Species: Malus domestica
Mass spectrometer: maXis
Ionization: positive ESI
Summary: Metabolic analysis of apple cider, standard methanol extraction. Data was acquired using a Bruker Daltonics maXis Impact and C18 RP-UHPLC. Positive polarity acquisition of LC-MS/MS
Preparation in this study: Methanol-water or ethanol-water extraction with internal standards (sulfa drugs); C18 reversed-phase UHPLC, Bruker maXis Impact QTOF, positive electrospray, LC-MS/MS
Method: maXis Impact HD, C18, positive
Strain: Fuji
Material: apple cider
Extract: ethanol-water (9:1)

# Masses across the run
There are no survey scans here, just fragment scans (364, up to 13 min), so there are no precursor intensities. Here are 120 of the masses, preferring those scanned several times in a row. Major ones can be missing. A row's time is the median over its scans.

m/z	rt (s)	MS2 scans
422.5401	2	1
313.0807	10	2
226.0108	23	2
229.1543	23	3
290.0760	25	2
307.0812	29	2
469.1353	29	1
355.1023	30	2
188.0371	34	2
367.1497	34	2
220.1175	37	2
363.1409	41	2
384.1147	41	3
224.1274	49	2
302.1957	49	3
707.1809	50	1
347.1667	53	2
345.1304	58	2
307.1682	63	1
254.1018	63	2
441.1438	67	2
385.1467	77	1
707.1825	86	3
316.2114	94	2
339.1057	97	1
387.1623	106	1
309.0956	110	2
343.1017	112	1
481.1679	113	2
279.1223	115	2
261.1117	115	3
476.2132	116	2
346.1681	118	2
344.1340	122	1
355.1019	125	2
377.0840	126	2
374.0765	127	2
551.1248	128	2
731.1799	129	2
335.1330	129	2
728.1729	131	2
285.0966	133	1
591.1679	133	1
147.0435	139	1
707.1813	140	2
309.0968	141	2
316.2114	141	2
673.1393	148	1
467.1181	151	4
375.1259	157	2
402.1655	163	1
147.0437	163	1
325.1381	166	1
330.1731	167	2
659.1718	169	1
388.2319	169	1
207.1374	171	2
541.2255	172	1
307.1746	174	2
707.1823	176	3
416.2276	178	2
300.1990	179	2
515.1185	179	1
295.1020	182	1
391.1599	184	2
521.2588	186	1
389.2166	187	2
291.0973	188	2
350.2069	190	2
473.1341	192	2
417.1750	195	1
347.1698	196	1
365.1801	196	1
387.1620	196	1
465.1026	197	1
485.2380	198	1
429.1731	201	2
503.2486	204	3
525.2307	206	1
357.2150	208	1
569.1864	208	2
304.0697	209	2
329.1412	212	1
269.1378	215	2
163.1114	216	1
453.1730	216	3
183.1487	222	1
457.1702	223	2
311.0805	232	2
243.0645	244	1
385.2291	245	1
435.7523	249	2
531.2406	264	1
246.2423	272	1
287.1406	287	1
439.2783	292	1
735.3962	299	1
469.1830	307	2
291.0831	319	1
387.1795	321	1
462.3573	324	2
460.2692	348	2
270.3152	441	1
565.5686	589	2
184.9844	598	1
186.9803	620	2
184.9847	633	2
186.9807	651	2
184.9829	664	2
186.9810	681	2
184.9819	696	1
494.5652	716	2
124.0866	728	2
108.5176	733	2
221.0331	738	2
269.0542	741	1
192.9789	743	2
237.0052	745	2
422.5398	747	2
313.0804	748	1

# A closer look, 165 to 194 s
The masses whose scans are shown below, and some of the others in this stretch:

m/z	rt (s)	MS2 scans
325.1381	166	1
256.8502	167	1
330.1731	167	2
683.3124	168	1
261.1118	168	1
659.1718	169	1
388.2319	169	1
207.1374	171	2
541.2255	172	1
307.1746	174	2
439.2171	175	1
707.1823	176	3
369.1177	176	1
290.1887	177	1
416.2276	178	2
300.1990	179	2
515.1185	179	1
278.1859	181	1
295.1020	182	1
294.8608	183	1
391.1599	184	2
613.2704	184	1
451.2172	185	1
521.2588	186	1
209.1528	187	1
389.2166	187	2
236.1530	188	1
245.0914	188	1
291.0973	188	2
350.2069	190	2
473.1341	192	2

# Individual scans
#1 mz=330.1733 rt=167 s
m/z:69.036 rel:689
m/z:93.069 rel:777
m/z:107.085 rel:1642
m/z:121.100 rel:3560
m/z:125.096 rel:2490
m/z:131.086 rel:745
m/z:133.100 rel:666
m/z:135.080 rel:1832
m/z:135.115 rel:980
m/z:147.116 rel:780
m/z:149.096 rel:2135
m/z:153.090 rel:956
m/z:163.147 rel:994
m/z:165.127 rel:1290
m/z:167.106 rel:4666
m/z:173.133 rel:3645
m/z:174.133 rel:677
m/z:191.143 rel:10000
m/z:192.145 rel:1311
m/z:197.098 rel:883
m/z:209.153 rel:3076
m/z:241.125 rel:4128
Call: The ion is C16H28NO4S+.
Assigned peaks:
- 93.069 C7H9+
- 107.085 C8H11+
- 121.100 C9H13+
- 125.096 C8H13O+
- 131.086 C10H11+
- 133.100 C10H13+
- 135.080 C9H11O+
- 147.116 C11H15+
- 149.096 C10H13O+
- 153.090 C9H13O2+
- 163.147 C12H19+
- 165.127 C11H17O+
- 167.106 C10H15O2+
- 173.133 C13H17+
- 191.143 C13H19O+
- 209.153 C13H21O2+
- 241.125 C13H21O2S+

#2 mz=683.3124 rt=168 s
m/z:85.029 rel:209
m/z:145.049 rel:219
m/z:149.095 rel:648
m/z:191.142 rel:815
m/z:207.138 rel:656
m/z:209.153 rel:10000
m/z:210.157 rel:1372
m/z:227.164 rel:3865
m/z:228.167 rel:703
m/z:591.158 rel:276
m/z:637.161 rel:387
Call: Ion C30H51O17+, likely [M+H]+ of C30H50O17; structure open.
Assigned peaks:
- 149.095 C10H13O+
- 191.142 C13H19O+
- 207.138 C13H19O2+
- 209.153 C13H21O2+
- 227.164 C13H23O3+

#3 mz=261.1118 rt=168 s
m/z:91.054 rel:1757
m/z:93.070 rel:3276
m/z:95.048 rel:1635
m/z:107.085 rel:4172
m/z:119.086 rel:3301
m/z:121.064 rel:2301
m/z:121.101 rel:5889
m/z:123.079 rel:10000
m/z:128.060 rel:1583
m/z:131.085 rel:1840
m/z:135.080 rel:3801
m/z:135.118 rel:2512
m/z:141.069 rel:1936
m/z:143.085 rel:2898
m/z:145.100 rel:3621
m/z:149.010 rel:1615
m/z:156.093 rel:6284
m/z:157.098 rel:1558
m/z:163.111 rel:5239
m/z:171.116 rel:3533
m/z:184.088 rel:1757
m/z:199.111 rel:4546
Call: The ion is C15H17O4+.
Assigned peaks:
- 91.054 C7H7+
- 93.070 C7H9+
- 107.085 C8H11+
- 119.086 C9H11+
- 121.064 C8H9O+
- 121.101 C9H13+
- 123.079 C8H11O+
- 131.085 C10H11+
- 135.080 C9H11O+
- 141.069 C11H9+
- 143.085 C11H11+
- 145.100 C11H13+
- 156.093 C12H12+•
- 163.111 C11H15O+
- 171.116 C13H15+
- 184.088 C13H12O+•
- 199.111 C14H15O+

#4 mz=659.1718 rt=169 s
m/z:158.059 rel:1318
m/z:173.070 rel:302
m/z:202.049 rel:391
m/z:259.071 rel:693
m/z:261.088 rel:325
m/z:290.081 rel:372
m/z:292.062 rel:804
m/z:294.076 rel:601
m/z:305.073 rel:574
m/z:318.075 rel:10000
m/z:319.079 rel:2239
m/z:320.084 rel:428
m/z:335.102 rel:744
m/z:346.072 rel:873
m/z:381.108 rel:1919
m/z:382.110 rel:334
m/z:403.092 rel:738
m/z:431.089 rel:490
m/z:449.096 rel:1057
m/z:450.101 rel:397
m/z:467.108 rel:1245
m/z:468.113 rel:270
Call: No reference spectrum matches. Candidate ion formulas, none certain: C30H31N2O15+ 0.26.

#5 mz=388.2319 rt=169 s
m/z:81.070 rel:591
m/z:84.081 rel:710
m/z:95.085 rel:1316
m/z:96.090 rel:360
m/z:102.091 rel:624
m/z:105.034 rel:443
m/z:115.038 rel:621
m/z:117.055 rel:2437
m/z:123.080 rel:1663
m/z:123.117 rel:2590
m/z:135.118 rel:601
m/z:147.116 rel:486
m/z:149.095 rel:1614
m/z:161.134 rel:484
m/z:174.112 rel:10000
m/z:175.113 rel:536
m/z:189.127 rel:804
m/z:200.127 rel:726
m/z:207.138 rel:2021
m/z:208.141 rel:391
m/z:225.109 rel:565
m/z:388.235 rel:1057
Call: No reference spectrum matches. Candidate ion formulas, none certain: C19H34NO7+ 0.71. Assuming C19H34NO7+: fragment formulas: 207.138 C13H19O2+, 200.127 C10H18NO3+, 189.127 C13H17O+, 174.112 C8H16NO3+, 149.095 C10H13O+, 147.116 C11H15+, 123.117 C9H15+, 123.080 C8H11O+, 117.055 C5H9O3+, 115.038 C5H7O3+, 105.034 C7H5O+, 95.085 C7H11+, 81.070 C6H9+.

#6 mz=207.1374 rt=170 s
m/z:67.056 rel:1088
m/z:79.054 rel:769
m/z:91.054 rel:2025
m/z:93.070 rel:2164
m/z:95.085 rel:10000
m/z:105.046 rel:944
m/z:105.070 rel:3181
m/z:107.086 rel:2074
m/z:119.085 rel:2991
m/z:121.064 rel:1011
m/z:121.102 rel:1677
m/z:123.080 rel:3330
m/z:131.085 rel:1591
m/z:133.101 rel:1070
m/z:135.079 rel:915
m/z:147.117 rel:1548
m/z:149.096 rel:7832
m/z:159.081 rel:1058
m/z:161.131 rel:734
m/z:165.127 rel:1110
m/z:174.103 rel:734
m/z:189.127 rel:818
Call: The ion is C13H19O2+.
Assigned peaks:
- 79.054 C6H7+
- 91.054 C7H7+
- 93.070 C7H9+
- 95.085 C7H11+
- 105.070 C8H9+
- 107.086 C8H11+
- 119.085 C9H11+
- 121.064 C8H9O+
- 123.080 C8H11O+
- 131.085 C10H11+
- 133.101 C10H13+
- 147.117 C11H15+
- 149.096 C10H13O+
- 159.081 C11H11O+
- 165.127 C11H17O+
- 189.127 C13H17O+

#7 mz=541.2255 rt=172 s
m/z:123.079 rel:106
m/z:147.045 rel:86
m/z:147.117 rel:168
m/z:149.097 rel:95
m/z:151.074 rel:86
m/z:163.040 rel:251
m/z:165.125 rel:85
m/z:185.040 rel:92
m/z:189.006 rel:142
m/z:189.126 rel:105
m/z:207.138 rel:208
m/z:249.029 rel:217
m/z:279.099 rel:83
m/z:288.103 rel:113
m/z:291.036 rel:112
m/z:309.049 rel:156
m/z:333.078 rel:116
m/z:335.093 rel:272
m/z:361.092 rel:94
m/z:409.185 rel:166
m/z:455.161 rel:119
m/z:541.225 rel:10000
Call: Tentative composition C24H38NaO12+. This scan alone may not settle the call.

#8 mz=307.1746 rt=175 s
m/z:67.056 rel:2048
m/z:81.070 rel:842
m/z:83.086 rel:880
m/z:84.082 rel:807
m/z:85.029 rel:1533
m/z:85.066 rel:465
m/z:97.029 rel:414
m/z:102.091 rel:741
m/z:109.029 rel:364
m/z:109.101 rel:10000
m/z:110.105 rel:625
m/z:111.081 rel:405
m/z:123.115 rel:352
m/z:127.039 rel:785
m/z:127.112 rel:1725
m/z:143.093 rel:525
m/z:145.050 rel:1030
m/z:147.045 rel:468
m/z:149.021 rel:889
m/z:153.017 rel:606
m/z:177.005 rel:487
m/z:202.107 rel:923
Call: The ion is C14H27O7+.
Assigned peaks:
- 81.070 C6H9+
- 83.086 C6H11+
- 85.029 C4H5O2+
- 97.029 C5H5O2+
- 109.101 C8H13+
- 111.081 C7H11O+
- 127.039 C6H7O3+
- 127.112 C8H15O+
- 145.050 C6H9O4+
- 147.045 C9H7O2+
- 153.017 C7H5O4+

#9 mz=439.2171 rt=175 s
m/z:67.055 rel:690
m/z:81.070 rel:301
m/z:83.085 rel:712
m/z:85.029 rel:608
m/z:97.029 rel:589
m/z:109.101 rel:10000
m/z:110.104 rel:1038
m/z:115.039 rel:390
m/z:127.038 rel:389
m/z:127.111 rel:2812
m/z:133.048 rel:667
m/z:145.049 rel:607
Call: Ion C19H35O11+, likely [M+H]+ of C19H34O11; structure open.
Assigned peaks:
- 83.085 C6H11+
- 85.029 C4H5O2+
- 97.029 C5H5O2+
- 109.101 C8H13+
- 127.111 C8H15O+
- 133.048 C5H9O4+
- 145.049 C6H9O4+

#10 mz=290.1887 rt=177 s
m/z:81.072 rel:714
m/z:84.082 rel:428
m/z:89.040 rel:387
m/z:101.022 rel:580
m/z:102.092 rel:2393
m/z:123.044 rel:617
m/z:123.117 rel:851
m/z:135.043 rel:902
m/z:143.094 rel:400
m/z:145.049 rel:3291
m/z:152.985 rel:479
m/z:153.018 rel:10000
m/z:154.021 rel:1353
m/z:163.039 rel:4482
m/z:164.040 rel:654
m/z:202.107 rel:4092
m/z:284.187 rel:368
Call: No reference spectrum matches. No confident formula. By mass alone: 123.117 C9H15+, 102.092 C5H12NO+.

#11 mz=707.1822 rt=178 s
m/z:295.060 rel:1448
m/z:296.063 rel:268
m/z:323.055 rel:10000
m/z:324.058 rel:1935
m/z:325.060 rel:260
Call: Tentative composition C32H35O18+.
Assigned peaks:
- 295.060 C17H11O5+
- 323.055 C18H11O6+

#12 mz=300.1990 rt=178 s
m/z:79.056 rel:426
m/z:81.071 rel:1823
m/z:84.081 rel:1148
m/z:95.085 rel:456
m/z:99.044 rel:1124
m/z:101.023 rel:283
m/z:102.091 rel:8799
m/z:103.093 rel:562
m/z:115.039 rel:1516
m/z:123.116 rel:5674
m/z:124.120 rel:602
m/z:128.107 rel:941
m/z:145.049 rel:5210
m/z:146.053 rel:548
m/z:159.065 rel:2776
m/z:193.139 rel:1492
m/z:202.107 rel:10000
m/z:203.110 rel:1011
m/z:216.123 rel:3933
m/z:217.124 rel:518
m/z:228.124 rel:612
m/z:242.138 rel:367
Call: Likely magnesium adduct ion: MgC12H31NO4Na+.

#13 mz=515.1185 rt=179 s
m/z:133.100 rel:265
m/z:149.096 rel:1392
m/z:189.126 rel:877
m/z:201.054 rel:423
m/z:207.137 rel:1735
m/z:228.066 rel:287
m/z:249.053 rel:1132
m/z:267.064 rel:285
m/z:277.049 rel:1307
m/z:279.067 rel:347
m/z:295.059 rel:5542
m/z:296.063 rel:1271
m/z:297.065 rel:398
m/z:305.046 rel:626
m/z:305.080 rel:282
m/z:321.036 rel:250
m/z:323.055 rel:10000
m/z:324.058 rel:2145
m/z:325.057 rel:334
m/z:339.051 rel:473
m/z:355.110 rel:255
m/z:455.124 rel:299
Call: Ion C25H23O12+, likely [M+H]+ of C25H22O12; structure open.
Assigned peaks:
- 149.096 C10H13O+
- 189.126 C13H17O+
- 201.054 C12H9O3+
- 249.053 C16H9O3+
- 277.049 C17H9O4+
- 295.059 C17H11O5+
- 323.055 C18H11O6+

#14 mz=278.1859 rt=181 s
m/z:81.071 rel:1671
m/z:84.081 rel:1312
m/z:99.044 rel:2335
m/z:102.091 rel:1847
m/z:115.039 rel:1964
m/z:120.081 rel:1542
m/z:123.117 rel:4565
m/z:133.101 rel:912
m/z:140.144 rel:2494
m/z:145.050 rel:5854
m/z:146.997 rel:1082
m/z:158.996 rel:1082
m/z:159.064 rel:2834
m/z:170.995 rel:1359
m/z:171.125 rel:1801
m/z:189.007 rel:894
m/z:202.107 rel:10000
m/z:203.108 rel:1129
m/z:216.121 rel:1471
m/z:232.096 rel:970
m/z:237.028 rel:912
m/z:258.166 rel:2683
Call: Tentative composition C15H24N3O2+. This scan alone may not settle the call. Much of the strong signal is not assigned to this ion.

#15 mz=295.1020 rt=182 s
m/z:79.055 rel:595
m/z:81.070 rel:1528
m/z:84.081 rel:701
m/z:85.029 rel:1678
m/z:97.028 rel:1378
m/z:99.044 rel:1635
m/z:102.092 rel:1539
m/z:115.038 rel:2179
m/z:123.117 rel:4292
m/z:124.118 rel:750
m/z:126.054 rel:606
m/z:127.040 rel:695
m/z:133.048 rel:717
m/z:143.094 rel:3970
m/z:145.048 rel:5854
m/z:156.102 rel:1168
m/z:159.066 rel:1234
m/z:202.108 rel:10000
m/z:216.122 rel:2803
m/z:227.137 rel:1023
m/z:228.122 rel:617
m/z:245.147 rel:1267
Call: Tentative composition C11H19O9+. Much of the strong signal is not assigned to this ion.

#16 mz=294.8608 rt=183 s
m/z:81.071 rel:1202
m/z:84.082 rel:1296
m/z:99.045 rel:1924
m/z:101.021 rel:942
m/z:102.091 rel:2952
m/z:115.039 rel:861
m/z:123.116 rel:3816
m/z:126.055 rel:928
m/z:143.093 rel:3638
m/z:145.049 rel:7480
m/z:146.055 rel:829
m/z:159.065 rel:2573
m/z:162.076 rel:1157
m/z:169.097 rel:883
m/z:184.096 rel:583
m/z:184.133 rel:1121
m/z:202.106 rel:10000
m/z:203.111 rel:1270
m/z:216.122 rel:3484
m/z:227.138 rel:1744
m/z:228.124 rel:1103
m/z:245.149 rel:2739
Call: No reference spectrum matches. No confident formula.

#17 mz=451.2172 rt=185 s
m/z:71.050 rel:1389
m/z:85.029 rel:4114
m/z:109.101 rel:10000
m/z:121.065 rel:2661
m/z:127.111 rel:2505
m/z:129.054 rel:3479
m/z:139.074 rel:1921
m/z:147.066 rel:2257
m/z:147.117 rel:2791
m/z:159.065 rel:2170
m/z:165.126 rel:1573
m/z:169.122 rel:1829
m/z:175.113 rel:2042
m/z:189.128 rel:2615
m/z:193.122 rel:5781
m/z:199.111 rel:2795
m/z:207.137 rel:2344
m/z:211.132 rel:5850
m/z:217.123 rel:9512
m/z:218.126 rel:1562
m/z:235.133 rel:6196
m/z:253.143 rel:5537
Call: Ion C20H35O11+, likely [M+H]+ of C20H34O11; structure open.
Ranked candidates for C20H34O11 [M+H]+:
- CC(CC=CCC(C)C(CC(=O)O)OC1OC(CO)C(O)C(O)C1O)C(O)CC(=O)O, p=0.23
- other, p=0.77
Assigned peaks:
- 85.029 C4H5O2+
- 109.101 C8H13+
- 121.065 C8H9O+
- 127.111 C8H15O+
- 129.054 C6H9O3+
- 147.117 C11H15+
- 159.065 C7H11O4+
- 165.126 C11H17O+
- 169.122 C10H17O2+
- 189.128 C13H17O+
- 193.122 C12H17O2+
- 199.111 C14H15O+
- 207.137 C13H19O2+
- 211.132 C12H19O3+
- 217.123 C14H17O2+
- 235.133 C14H19O3+
- 253.143 C14H21O4+

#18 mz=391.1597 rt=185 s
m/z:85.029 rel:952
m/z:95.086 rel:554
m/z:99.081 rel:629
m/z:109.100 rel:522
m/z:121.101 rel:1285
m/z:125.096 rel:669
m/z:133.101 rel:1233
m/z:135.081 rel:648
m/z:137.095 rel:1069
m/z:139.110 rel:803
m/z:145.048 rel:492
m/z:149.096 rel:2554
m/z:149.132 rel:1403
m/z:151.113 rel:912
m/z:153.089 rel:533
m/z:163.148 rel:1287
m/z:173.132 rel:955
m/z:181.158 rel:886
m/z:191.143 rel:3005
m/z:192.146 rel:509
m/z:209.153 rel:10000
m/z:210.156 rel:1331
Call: Formula C17H26O10 ([M+H]+), rings plus double bonds: 5. No structure assigned.
Assigned peaks:
- 85.029 C4H5O2+
- 95.086 C7H11+
- 99.081 C6H11O+
- 109.100 C8H13+
- 121.101 C9H13+
- 125.096 C8H13O+
- 133.101 C10H13+
- 135.081 C9H11O+
- 137.095 C9H13O+
- 145.048 C6H9O4+
- 149.096 C10H13O+
- 149.132 C11H17+
- 163.148 C12H19+
- 173.132 C13H17+
- 181.158 C12H21O+
- 191.143 C13H19O+
- 209.153 C13H21O2+

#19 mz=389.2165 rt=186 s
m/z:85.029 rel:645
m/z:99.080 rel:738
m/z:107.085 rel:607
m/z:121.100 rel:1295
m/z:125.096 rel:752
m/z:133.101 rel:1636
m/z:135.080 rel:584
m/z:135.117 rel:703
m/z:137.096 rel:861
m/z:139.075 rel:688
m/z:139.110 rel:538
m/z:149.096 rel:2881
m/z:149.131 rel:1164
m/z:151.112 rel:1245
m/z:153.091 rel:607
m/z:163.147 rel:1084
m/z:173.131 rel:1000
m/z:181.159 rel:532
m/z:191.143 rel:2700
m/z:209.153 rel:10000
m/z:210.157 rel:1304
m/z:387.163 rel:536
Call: Ion C19H33O8+, likely [M+H]+ of C19H32O8; structure open.
Assigned peaks:
- 85.029 C4H5O2+
- 99.080 C6H11O+
- 107.085 C8H11+
- 121.100 C9H13+
- 125.096 C8H13O+
- 133.101 C10H13+
- 135.080 C9H11O+
- 135.117 C10H15+
- 137.096 C9H13O+
- 139.075 C8H11O2+
- 149.096 C10H13O+
- 149.131 C11H17+
- 151.112 C10H15O+
- 153.091 C9H13O2+
- 163.147 C12H19+
- 173.131 C13H17+
- 191.143 C13H19O+
- 209.153 C13H21O2+

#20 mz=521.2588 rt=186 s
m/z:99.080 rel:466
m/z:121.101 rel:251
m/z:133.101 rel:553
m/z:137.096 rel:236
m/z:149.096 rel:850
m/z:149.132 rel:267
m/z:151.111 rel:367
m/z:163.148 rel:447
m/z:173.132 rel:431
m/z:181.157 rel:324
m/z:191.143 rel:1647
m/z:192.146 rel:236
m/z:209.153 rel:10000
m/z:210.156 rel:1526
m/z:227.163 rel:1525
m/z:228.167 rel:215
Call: The ion is C24H41O12+.
Assigned peaks:
- 99.080 C6H11O+
- 133.101 C10H13+
- 149.096 C10H13O+
- 163.148 C12H19+
- 173.132 C13H17+
- 191.143 C13H19O+
- 209.153 C13H21O2+
- 227.163 C13H23O3+

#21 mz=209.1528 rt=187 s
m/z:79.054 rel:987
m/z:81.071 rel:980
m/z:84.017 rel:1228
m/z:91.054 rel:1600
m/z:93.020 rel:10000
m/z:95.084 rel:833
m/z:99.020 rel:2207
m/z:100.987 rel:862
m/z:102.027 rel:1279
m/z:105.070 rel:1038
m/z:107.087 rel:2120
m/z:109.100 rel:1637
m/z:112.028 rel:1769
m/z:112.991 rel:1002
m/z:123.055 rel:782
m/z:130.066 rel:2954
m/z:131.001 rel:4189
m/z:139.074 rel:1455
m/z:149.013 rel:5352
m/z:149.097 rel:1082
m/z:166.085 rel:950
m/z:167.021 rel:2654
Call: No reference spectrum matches. No confident formula. By mass alone: 105.070 C8H9+, 91.054 C7H7+, 79.054 C6H7+.

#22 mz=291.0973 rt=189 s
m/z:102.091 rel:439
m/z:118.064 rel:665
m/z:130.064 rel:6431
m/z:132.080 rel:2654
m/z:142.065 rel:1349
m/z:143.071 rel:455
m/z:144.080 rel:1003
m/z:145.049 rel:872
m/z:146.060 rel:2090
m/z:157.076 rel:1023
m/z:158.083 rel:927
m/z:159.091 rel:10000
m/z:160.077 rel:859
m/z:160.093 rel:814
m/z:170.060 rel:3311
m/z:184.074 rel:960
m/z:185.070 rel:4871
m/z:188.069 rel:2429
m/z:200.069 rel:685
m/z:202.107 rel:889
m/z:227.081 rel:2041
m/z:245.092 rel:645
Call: Tentatively Malonyltryptophan, O=C(O)CC(=O)NC(Cc1c[nH]c2ccccc12)C(=O)O (C14H14N2O5, [M+H]+). Likely class: Carboxylic acids and derivatives.
Ranked candidates for C14H14N2O5 [M+H]+:
- Malonyltryptophan, O=C(O)CC(=O)NC(Cc1c[nH]c2ccccc12)C(=O)O, p=0.66
- other, p=0.34
Assigned peaks:
- 118.064 C8H8N+
- 130.064 C9H8N+
- 132.080 C9H10N+
- 142.065 C10H8N+
- 144.080 C10H10N+
- 145.049 C6H9O4+
- 146.060 C9H8NO+
- 157.076 C10H9N2+
- 159.091 C10H11N2+
- 170.060 C11H8NO+
- 185.070 C11H9N2O+
- 188.069 C11H10NO2+
- 200.069 C12H10NO2+
- 227.081 C13H11N2O2+
- 245.092 C13H13N2O3+

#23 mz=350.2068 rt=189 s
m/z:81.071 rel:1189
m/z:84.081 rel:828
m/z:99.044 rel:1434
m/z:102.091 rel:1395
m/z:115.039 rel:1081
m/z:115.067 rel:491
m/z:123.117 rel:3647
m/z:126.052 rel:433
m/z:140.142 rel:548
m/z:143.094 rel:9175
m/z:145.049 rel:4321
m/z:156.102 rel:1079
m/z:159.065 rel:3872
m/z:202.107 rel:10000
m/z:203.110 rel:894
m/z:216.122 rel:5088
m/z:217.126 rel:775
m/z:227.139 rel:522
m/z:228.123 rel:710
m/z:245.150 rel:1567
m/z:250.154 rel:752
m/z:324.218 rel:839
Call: Ion C18H28N3O4+, likely [M+H]+ of C18H27N3O4; structure open. This scan alone may not settle the call.
Assigned peaks:
- 84.081 C5H10N+
- 99.044 C5H7O2+
- 102.091 C5H12NO+
- 115.039 C5H7O3+
- 123.117 C9H15+
- 140.142 C9H18N+
- 145.049 C6H9O4+
- 156.102 C8H14NO2+
- 159.065 C7H11O4+
- 202.107 C9H16NO4+
- 216.122 C10H18NO4+
- 227.139 C11H19N2O3+
- 228.123 C11H18NO4+
- 245.150 C11H21N2O4+
- 250.154 C13H20N3O2+

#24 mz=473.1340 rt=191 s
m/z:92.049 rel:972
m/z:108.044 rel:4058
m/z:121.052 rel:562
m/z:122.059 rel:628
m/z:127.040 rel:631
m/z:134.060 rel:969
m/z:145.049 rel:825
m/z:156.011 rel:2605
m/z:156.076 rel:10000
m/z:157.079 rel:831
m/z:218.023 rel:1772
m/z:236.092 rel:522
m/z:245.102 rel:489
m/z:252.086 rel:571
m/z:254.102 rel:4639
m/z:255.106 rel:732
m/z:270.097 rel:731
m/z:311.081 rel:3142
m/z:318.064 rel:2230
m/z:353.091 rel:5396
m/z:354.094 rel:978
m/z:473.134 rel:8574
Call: Ion C18H25N4O9S+, likely [M+H]+ of C18H24N4O9S; structure open.
Ranked candidates for C18H24N4O9S [M+H]+:
- COc1cc(NS(=O)(=O)c2ccc(NC3OC(CO)C(O)C(O)C3O)cc2)nc(OC)n1 (in silico), p=0.18
- other, p=0.82
Assigned peaks:
- 92.049 C6H6N+
- 108.044 C6H6NO+
- 122.059 C7H8NO+
- 134.060 C8H8NO+
- 145.049 C6H9O4+
- 156.011 C6H6NO2S+
- 156.076 C6H10N3O2+
- 236.092 C12H14NO4+
- 252.086 C12H14NO5+
- 254.102 C12H16NO5+
- 270.097 C12H16NO6+
- 311.081 C12H15N4O4S+
- 318.064 C12H16NO7S+
- 353.091 C14H17N4O5S+
- 473.134 C18H25N4O9S+ precursor

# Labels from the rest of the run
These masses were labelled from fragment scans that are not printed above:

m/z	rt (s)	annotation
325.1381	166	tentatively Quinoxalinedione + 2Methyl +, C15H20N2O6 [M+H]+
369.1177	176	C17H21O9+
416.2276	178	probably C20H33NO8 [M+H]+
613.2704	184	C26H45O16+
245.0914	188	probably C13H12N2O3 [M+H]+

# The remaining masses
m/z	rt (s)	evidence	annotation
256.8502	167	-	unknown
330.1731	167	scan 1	C16H28NO4S+
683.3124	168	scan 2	probably C30H50O17 [M+H]+
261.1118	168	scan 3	C15H17O4+
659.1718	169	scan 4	unknown
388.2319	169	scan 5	unknown
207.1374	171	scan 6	C13H19O2+
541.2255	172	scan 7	tentatively C24H38NaO12+
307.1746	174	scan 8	C14H27O7+
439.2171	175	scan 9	probably C19H34O11 [M+H]+
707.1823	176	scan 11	tentatively C32H35O18+
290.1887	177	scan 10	unknown
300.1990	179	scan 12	probably a magnesium adduct ion
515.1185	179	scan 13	probably C25H22O12 [M+H]+
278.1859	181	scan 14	tentatively C15H24N3O2+ (the spectrum may be mixed)
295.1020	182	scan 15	tentatively C11H19O9+ (the spectrum may be mixed)
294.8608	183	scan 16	unknown
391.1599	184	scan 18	probably C17H26O10 [M+H]+
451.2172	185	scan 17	probably C20H34O11 [M+H]+
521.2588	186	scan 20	C24H41O12+
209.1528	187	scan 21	unknown
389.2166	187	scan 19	probably C19H32O8 [M+H]+
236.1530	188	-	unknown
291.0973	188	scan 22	tentatively Malonyltryptophan, C14H14N2O5 [M+H]+
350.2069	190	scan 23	probably C18H27N3O4 [M+H]+
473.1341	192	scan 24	probably C18H24N4O9S [M+H]+